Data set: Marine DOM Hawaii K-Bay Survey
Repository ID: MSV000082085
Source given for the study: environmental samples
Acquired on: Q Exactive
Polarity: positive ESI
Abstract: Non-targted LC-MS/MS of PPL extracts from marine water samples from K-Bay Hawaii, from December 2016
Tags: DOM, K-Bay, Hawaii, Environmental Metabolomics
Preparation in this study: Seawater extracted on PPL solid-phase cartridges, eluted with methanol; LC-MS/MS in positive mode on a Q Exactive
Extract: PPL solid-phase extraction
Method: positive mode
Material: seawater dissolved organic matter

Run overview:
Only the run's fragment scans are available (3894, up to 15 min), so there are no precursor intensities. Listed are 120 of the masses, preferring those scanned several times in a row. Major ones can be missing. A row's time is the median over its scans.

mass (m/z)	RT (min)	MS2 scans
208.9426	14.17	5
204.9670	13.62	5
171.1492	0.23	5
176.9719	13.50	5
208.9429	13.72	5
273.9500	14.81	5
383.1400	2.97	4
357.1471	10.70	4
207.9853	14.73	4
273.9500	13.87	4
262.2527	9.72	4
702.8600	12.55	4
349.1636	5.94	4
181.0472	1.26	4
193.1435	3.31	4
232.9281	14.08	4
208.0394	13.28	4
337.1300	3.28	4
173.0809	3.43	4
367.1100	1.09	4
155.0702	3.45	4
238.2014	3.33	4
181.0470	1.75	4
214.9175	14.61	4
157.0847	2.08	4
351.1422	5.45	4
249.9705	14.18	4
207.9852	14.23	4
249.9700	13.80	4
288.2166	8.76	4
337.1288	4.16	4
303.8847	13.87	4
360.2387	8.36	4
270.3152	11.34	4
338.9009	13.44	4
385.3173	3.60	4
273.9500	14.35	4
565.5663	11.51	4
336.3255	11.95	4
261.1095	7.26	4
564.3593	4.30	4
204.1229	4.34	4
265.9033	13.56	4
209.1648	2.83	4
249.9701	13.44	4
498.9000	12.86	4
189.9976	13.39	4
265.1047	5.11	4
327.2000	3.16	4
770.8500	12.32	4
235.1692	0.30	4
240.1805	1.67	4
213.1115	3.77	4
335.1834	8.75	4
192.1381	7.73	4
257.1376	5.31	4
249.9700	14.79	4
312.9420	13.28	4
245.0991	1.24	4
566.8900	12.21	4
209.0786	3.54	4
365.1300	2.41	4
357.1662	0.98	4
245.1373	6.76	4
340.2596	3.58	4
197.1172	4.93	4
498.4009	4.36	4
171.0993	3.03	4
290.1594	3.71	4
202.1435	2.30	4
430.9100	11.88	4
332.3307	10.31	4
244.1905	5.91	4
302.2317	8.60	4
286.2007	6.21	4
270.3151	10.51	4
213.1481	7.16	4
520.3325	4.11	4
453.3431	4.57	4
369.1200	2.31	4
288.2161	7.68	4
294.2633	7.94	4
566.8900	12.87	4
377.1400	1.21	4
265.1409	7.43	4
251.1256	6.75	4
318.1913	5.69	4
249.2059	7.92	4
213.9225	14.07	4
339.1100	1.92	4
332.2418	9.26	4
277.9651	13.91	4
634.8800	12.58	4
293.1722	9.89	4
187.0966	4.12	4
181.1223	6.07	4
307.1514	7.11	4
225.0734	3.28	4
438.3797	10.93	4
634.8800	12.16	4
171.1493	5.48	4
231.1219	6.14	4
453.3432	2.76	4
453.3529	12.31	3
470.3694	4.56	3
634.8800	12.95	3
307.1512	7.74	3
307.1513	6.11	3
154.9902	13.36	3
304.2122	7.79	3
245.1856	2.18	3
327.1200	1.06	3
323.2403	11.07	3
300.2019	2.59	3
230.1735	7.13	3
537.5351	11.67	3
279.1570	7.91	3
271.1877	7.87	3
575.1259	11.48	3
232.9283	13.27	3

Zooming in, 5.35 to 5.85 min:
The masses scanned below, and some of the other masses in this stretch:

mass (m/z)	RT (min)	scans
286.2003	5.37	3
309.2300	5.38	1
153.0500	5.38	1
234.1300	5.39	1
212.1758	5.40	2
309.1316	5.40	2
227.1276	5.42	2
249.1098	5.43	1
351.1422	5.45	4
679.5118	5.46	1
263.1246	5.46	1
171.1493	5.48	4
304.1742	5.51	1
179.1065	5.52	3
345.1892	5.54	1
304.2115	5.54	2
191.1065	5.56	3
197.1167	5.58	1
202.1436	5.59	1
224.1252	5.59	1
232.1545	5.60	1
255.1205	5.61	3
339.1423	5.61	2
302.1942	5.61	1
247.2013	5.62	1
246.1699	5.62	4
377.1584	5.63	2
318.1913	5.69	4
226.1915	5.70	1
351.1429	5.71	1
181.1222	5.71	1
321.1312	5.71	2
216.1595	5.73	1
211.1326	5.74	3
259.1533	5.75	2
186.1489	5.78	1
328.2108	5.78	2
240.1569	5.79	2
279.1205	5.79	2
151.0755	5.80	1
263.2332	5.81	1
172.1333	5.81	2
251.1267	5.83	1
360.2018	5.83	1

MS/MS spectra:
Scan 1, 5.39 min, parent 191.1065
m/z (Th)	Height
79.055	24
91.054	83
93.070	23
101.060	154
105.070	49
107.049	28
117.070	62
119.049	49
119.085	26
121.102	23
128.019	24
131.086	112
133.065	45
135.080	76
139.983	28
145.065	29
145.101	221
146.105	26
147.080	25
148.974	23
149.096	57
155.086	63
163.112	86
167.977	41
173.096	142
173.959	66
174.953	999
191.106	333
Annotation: The ion is C12H15O2+. Some main peaks are unassigned, so the spectrum may be mixed.

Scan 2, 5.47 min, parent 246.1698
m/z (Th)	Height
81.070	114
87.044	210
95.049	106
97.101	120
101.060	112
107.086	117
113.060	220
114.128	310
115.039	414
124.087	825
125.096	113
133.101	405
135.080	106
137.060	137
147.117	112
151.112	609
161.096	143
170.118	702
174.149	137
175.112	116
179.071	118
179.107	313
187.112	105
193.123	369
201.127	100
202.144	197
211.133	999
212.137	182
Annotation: The ion is C12H24NO4+. (p = 0.98).
Fragment ions:
  211.133 = C12H19O3+
  202.144 = C10H20NO3+
  193.123 = C12H17O2+
  179.107 = C11H15O2+
  175.112 = C12H15O+
  174.149 = C9H20NO2+
  170.118 = C9H16NO2+
  161.096 = C11H13O+
  151.112 = C10H15O+
  147.117 = C11H15+
  135.080 = C9H11O+
  133.101 = C10H13+
  125.096 = C8H13O+
  115.039 = C5H7O3+
  113.060 = C6H9O2+
  107.086 = C8H11+
  101.060 = C5H9O2+
  97.101 = C7H13+
  95.049 = C6H7O+
  87.044 = C4H7O2+
  81.070 = C6H9+

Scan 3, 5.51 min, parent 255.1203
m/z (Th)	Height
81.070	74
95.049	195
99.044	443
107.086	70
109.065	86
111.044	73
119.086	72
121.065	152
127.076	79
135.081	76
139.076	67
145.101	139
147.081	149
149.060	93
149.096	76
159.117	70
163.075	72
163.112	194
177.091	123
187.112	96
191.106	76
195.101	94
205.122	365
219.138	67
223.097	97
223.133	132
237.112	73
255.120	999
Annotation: Best ion formula, uncertain: C11H20NaO5+. This scan alone may not settle the call. (p = 0.74).
Fragment ions:
  255.120 = C11H20NaO5+ precursor
  195.101 = C11H15O3+
  177.091 = C11H13O2+
  163.112 = C11H15O+
  163.075 = C10H11O2+
  149.096 = C10H13O+
  149.060 = C9H9O2+
  147.081 = C10H11O+
  139.076 = C8H11O2+
  135.081 = C9H11O+
  127.076 = C7H11O2+
  121.065 = C8H9O+
  119.086 = C9H11+
  111.044 = C6H7O2+
  109.065 = C7H9O+
  107.086 = C8H11+
  99.044 = C5H7O2+
  95.049 = C6H7O+
  81.070 = C6H9+

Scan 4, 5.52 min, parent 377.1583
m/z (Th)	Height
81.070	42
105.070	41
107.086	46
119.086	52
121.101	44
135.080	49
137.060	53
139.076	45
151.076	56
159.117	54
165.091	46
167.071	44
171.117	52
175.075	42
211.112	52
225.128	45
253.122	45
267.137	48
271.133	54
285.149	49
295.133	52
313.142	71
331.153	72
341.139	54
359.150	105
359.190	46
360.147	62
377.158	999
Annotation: Likely formula C20H24O7 ([M+H]+, ion C20H25O7+). (p = 0.83).
Structure candidates for C20H24O7 [M+H]+, most likely first:
  Shinjudilactone, CC1=CC(=O)C(O)C2(C)C1CC1OC(=O)CC3C(C)C4(O)C(=O)OCC13C42 (0.06)
  C=C1C(O)C2(O)OCC34C(CC5C(C)CC(=O)C(=O)C5(C)C23)OC(=O)CC14 (0.04)
  none of these (0.90)
Fragment ions:
  377.158 = C20H25O7+ precursor
  359.150 = C20H23O6+
  341.139 = C20H21O5+
  331.153 = C19H23O5+
  313.142 = C19H21O4+
  295.133 = C19H19O3+
  285.149 = C18H21O3+
  271.133 = C17H19O3+
  267.137 = C18H19O2+
  253.122 = C17H17O2+
  225.128 = C16H17O+
  211.112 = C15H15O+
  175.075 = C11H11O2+
  171.117 = C13H15+
  167.071 = C9H11O3+
  165.091 = C10H13O2+
  159.117 = C12H15+
  151.076 = C9H11O2+
  139.076 = C8H11O2+
  137.060 = C8H9O2+
  135.080 = C9H11O+
  121.101 = C9H13+
  119.086 = C9H11+
  107.086 = C8H11+
  105.070 = C8H9+
  81.070 = C6H9+

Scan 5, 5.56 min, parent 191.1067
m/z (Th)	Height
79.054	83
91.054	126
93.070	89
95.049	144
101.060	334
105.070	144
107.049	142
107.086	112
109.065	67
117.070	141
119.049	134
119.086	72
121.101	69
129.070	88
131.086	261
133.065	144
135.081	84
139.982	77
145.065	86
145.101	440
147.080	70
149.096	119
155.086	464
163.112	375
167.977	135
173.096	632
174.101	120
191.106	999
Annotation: The ion is C12H15O2+. (p = 1.00).
Fragment ions:
  191.106 = C12H15O2+ precursor
  173.096 = C12H13O+
  163.112 = C11H15O+
  155.086 = C12H11+
  149.096 = C10H13O+
  147.080 = C10H11O+
  145.101 = C11H13+
  145.065 = C10H9O+
  135.081 = C9H11O+
  133.065 = C9H9O+
  131.086 = C10H11+
  129.070 = C10H9+
  121.101 = C9H13+
  119.086 = C9H11+
  119.049 = C8H7O+
  117.070 = C9H9+
  109.065 = C7H9O+
  107.086 = C8H11+
  107.049 = C7H7O+
  105.070 = C8H9+
  101.060 = C5H9O2+
  95.049 = C6H7O+
  93.070 = C7H9+
  91.054 = C7H7+
  79.054 = C6H7+

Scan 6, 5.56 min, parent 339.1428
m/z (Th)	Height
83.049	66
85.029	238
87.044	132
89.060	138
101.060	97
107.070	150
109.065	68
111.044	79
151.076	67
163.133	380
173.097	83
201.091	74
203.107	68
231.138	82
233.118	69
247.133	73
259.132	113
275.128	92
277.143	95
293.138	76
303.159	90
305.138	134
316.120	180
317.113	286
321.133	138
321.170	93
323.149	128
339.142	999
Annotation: Reads as metal adduct ion. (p = 0.54)

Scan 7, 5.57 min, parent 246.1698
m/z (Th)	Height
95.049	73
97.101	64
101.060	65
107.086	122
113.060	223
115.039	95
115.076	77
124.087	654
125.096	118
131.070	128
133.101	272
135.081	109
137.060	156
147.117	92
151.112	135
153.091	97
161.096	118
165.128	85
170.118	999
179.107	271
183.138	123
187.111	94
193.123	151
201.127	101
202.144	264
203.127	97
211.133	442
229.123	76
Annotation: The ion is C12H24NO4+. (p = 0.98).
Fragment ions:
  211.133 = C12H19O3+
  203.127 = C10H19O4+
  202.144 = C10H20NO3+
  193.123 = C12H17O2+
  183.138 = C11H19O2+
  179.107 = C11H15O2+
  170.118 = C9H16NO2+
  165.128 = C11H17O+
  161.096 = C11H13O+
  153.091 = C9H13O2+
  151.112 = C10H15O+
  147.117 = C11H15+
  135.081 = C9H11O+
  133.101 = C10H13+
  131.070 = C6H11O3+
  125.096 = C8H13O+
  115.076 = C6H11O2+
  115.039 = C5H7O3+
  113.060 = C6H9O2+
  107.086 = C8H11+
  101.060 = C5H9O2+
  97.101 = C7H13+
  95.049 = C6H7O+

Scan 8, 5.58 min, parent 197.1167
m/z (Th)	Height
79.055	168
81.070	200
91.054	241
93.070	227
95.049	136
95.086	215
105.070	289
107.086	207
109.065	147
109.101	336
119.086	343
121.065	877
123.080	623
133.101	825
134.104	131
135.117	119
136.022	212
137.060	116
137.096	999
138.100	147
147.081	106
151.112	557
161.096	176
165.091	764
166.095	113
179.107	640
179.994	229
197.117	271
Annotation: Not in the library, but it fragments like Methyl jasmonate (CCC=CCC1C(=O)CCC1CC(=O)OC) offset by -28.0313 = -C2H4. Ion C11H17O3+, neutral C11H16O3. The link is tentative.
Fragment ions:
  197.117 = C11H17O3+ precursor
  179.107 = C11H15O2+
  165.091 = C10H13O2+
  161.096 = C11H13O+
  151.112 = C10H15O+
  147.081 = C10H11O+
  137.096 = C9H13O+
  137.060 = C8H9O2+
  133.101 = C10H13+
  123.080 = C8H11O+
  121.065 = C8H9O+
  119.086 = C9H11+
  109.101 = C8H13+
  109.065 = C7H9O+
  107.086 = C8H11+
  105.070 = C8H9+
  95.086 = C7H11+
  95.049 = C6H7O+
  93.070 = C7H9+
  91.054 = C7H7+
  81.070 = C6H9+
  79.055 = C6H7+

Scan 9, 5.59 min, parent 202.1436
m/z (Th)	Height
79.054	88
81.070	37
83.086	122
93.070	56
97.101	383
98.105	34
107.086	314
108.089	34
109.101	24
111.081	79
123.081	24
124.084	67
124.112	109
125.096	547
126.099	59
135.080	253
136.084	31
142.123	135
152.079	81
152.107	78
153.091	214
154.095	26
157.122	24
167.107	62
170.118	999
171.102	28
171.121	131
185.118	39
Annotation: Likely formula C10H19NO3 ([M+H]+, ion C10H20NO3+). (p = 0.98). Likely class: Fatty Acyls.
Structure candidates for C10H19NO3 [M+H]+, most likely first:
  methyl 9-amino-9-oxononanoate, COC(=O)CCCCCCCC(N)=O (0.42)
  10-amino-10-oxodecanoic acid, NC(=O)CCCCCCCCC(=O)O (0.03)
  8-amino-3,6-dimethyl-8-oxooctanoic acid, CC(CCC(C)CC(=O)O)CC(N)=O (0.03)
  none of these (0.52)
Fragment ions:
  170.118 = C9H16NO2+
  167.107 = C10H15O2+
  153.091 = C9H13O2+
  152.107 = C9H14NO+
  142.123 = C8H16NO+
  135.080 = C9H11O+
  125.096 = C8H13O+
  124.112 = C8H14N+
  111.081 = C7H11O+
  107.086 = C8H11+
  97.101 = C7H13+
  93.070 = C7H9+
  83.086 = C6H11+
  79.054 = C6H7+

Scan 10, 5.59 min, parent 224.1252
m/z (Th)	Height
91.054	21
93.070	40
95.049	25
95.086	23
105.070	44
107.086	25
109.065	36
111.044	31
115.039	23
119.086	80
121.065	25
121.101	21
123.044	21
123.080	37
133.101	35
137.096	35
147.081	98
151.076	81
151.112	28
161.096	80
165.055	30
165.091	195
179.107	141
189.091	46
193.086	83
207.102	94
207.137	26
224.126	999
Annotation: Comes out with scan 9, and the two masses fit one molecule, C10H19NO3, as [M+H]+ there and [M+Na]+ here. That would make the ion C10H19NNaO3+.
Fragment ions:
  224.126 = C10H19NNaO3+ precursor
  165.091 = C10H13O2+
  151.112 = C10H15O+
  151.076 = C9H11O2+
  147.081 = C10H11O+
  137.096 = C9H13O+
  133.101 = C10H13+
  123.080 = C8H11O+
  123.044 = C7H7O2+
  121.101 = C9H13+
  121.065 = C8H9O+
  119.086 = C9H11+
  115.039 = C5H7O3+
  111.044 = C6H7O2+
  109.065 = C7H9O+
  107.086 = C8H11+
  105.070 = C8H9+
  95.086 = C7H11+
  95.049 = C6H7O+
  93.070 = C7H9+
  91.054 = C7H7+

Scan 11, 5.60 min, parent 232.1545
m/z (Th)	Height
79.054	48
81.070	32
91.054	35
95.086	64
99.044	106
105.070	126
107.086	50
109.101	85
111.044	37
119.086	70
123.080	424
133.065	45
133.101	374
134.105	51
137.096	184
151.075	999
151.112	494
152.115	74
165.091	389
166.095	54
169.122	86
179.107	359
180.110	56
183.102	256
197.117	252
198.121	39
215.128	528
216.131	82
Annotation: The ion is C11H22NO4+. (p = 1.00).
Fragment ions:
  215.128 = C11H19O4+
  197.117 = C11H17O3+
  183.102 = C10H15O3+
  179.107 = C11H15O2+
  169.122 = C10H17O2+
  165.091 = C10H13O2+
  151.112 = C10H15O+
  151.075 = C9H11O2+
  137.096 = C9H13O+
  133.101 = C10H13+
  133.065 = C9H9O+
  123.080 = C8H11O+
  119.086 = C9H11+
  109.101 = C8H13+
  107.086 = C8H11+
  105.070 = C8H9+
  99.044 = C5H7O2+
  95.086 = C7H11+
  79.054 = C6H7+

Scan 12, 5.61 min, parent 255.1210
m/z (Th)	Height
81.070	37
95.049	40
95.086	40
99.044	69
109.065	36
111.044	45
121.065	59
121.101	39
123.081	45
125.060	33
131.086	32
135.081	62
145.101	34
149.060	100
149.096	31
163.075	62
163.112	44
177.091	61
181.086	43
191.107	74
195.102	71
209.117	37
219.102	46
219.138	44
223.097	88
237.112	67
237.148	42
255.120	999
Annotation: Best ion formula, uncertain: C11H20NaO5+. This scan alone may not settle the call. (p = 0.71).
Fragment ions:
  255.120 = C11H20NaO5+ precursor
  195.102 = C11H15O3+
  181.086 = C10H13O3+
  177.091 = C11H13O2+
  163.112 = C11H15O+
  163.075 = C10H11O2+
  149.096 = C10H13O+
  149.060 = C9H9O2+
  135.081 = C9H11O+
  131.086 = C10H11+
  125.060 = C7H9O2+
  123.081 = C8H11O+
  121.101 = C9H13+
  121.065 = C8H9O+
  111.044 = C6H7O2+
  109.065 = C7H9O+
  99.044 = C5H7O2+
  95.086 = C7H11+
  95.049 = C6H7O+
  81.070 = C6H9+

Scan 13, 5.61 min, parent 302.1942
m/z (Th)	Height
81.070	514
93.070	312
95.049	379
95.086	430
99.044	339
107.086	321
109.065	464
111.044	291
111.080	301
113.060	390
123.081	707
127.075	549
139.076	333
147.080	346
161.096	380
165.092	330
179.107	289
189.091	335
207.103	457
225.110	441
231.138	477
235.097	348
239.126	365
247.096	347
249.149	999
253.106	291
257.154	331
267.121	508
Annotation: Small ions: 107.086 C8H11+, 95.086 C7H11+, 93.070 C7H9+, 81.070 C6H9+.

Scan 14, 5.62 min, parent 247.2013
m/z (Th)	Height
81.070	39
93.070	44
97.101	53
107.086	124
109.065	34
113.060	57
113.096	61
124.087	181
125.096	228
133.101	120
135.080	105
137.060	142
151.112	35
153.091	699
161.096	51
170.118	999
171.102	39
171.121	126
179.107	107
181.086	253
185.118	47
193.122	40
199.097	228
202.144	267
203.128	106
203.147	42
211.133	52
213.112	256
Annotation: Losses from the precursor: C2H7N to 202.144. Small ions: 97.101 C7H13+.

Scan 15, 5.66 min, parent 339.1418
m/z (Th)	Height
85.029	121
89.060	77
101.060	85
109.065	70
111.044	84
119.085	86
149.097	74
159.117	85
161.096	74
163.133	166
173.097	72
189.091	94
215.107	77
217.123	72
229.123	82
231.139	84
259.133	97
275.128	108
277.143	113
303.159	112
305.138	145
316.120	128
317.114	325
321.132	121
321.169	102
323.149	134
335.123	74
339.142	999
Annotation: Reads as metal adduct ion. (p = 0.54)

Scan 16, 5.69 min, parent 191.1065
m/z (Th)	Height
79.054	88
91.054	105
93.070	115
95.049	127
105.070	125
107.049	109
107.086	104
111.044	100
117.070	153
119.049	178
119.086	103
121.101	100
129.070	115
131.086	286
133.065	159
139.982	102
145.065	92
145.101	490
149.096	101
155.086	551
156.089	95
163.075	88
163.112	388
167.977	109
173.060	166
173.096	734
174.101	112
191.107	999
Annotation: The ion is C12H15O2+. (p = 1.00).
Fragment ions:
  191.107 = C12H15O2+ precursor
  173.096 = C12H13O+
  163.112 = C11H15O+
  163.075 = C10H11O2+
  155.086 = C12H11+
  149.096 = C10H13O+
  145.101 = C11H13+
  145.065 = C10H9O+
  133.065 = C9H9O+
  131.086 = C10H11+
  129.070 = C10H9+
  121.101 = C9H13+
  119.086 = C9H11+
  119.049 = C8H7O+
  117.070 = C9H9+
  111.044 = C6H7O2+
  107.086 = C8H11+
  107.049 = C7H7O+
  105.070 = C8H9+
  95.049 = C6H7O+
  93.070 = C7H9+
  91.054 = C7H7+
  79.054 = C6H7+

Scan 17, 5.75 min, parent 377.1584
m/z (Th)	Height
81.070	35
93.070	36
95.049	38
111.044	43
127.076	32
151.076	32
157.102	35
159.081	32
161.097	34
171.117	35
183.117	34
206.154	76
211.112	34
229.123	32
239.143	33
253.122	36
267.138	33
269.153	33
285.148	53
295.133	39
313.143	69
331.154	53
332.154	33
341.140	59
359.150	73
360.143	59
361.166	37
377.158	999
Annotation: Best ion formula, uncertain: C20H25O7+. (p = 0.86).
Fragment ions:
  377.158 = C20H25O7+ precursor
  359.150 = C20H23O6+
  341.140 = C20H21O5+
  331.154 = C19H23O5+
  313.143 = C19H21O4+
  295.133 = C19H19O3+
  285.148 = C18H21O3+
  269.153 = C18H21O2+
  267.138 = C18H19O2+
  253.122 = C17H17O2+
  239.143 = C17H19O+
  229.123 = C15H17O2+
  211.112 = C15H15O+
  183.117 = C14H15+
  171.117 = C13H15+
  161.097 = C11H13O+
  159.081 = C11H11O+
  157.102 = C12H13+
  151.076 = C9H11O2+
  127.076 = C7H11O2+
  111.044 = C6H7O2+
  95.049 = C6H7O+
  93.070 = C7H9+
  81.070 = C6H9+

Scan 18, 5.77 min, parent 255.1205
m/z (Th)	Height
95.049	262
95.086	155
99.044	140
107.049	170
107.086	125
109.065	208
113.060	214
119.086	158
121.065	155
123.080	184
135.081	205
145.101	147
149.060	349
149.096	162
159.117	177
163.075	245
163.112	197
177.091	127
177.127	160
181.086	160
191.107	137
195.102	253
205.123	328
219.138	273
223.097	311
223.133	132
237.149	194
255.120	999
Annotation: Best ion formula, uncertain: C11H20NaO5+. This scan alone may not settle the call. (p = 0.71).
Fragment ions:
  255.120 = C11H20NaO5+ precursor
  195.102 = C11H15O3+
  181.086 = C10H13O3+
  177.091 = C11H13O2+
  163.112 = C11H15O+
  163.075 = C10H11O2+
  149.096 = C10H13O+
  149.060 = C9H9O2+
  135.081 = C9H11O+
  123.080 = C8H11O+
  121.065 = C8H9O+
  119.086 = C9H11+
  113.060 = C6H9O2+
  109.065 = C7H9O+
  107.086 = C8H11+
  107.049 = C7H7O+
  99.044 = C5H7O2+
  95.086 = C7H11+
  95.049 = C6H7O+

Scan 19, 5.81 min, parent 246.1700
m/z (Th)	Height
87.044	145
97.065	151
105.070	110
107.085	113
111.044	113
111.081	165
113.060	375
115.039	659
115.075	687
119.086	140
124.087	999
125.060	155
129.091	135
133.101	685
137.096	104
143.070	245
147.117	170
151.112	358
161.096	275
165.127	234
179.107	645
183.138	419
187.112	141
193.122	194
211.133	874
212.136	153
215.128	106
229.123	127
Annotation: Best ion formula, uncertain: C12H24NO4+. (p = 0.85).
Fragment ions:
  215.128 = C11H19O4+
  211.133 = C12H19O3+
  193.122 = C12H17O2+
  183.138 = C11H19O2+
  179.107 = C11H15O2+
  165.127 = C11H17O+
  161.096 = C11H13O+
  151.112 = C10H15O+
  147.117 = C11H15+
  143.070 = C7H11O3+
  137.096 = C9H13O+
  133.101 = C10H13+
  129.091 = C7H13O2+
  125.060 = C7H9O2+
  119.086 = C9H11+
  115.075 = C6H11O2+
  115.039 = C5H7O3+
  113.060 = C6H9O2+
  111.081 = C7H11O+
  111.044 = C6H7O2+
  107.085 = C8H11+
  105.070 = C8H9+
  97.065 = C6H9O+
  87.044 = C4H7O2+

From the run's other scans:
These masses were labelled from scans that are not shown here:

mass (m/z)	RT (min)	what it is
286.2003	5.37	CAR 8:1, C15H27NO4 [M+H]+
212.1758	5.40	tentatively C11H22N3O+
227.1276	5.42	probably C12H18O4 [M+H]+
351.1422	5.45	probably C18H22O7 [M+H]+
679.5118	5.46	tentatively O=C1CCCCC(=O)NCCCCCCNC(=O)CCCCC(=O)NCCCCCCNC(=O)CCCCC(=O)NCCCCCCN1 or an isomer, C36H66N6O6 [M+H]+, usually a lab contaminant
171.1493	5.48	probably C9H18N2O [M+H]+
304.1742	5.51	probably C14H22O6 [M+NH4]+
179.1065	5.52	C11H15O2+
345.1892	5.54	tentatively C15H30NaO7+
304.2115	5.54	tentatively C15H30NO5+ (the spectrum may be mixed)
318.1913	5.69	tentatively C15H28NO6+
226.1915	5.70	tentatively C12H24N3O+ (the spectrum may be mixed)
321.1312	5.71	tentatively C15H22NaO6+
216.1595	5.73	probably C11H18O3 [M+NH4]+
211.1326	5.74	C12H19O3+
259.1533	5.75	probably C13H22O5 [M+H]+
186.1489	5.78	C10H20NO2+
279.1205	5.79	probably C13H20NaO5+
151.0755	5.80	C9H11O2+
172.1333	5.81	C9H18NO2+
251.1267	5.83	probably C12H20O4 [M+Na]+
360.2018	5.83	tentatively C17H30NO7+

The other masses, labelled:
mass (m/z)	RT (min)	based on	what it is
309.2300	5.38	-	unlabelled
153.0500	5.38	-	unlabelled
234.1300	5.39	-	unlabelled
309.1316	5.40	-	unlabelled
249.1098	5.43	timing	probably [M+Na]+ of the molecule that gives 227.1276 (C12H18O4)
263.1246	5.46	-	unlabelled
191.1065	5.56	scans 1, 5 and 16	probably C12H15O2+ (the spectrum may be mixed)
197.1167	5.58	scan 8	C11H17O3+
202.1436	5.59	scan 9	probably C10H19NO3 [M+H]+
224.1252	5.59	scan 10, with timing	probably [M+Na]+ of the molecule that gives 202.1436 (C10H19NO3)
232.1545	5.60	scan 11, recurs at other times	C11H22NO4+ (perhaps background, or a peak's tail)
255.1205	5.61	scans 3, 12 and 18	tentatively C11H20NaO5+
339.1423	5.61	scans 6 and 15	probably a metal adduct ion
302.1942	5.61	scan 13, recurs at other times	unlabelled (perhaps background, or a peak's tail)
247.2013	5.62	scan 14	unlabelled
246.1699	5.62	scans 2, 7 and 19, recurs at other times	C12H24NO4+ (perhaps background, or a peak's tail)
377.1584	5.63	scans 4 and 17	probably C20H24O7 [M+H]+
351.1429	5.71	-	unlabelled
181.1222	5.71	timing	probably [M+H-H2O]+ of the molecule that gives 216.1595 (C11H18O3)
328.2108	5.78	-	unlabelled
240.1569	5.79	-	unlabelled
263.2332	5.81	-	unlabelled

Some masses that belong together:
- At 5.42 min, 2 masses probably come from one molecule, C12H18O4: 227.1276 [M+H]+ and 249.1098 [M+Na]+.
- At 5.59 min, 2 masses probably come from one molecule, C10H19NO3: 202.1436 [M+H]+ and 224.1252 [M+Na]+.
- At 5.73 min, 2 masses probably come from one molecule, C11H18O3: 216.1595 [M+NH4]+ and 181.1222 [M+H-H2O]+.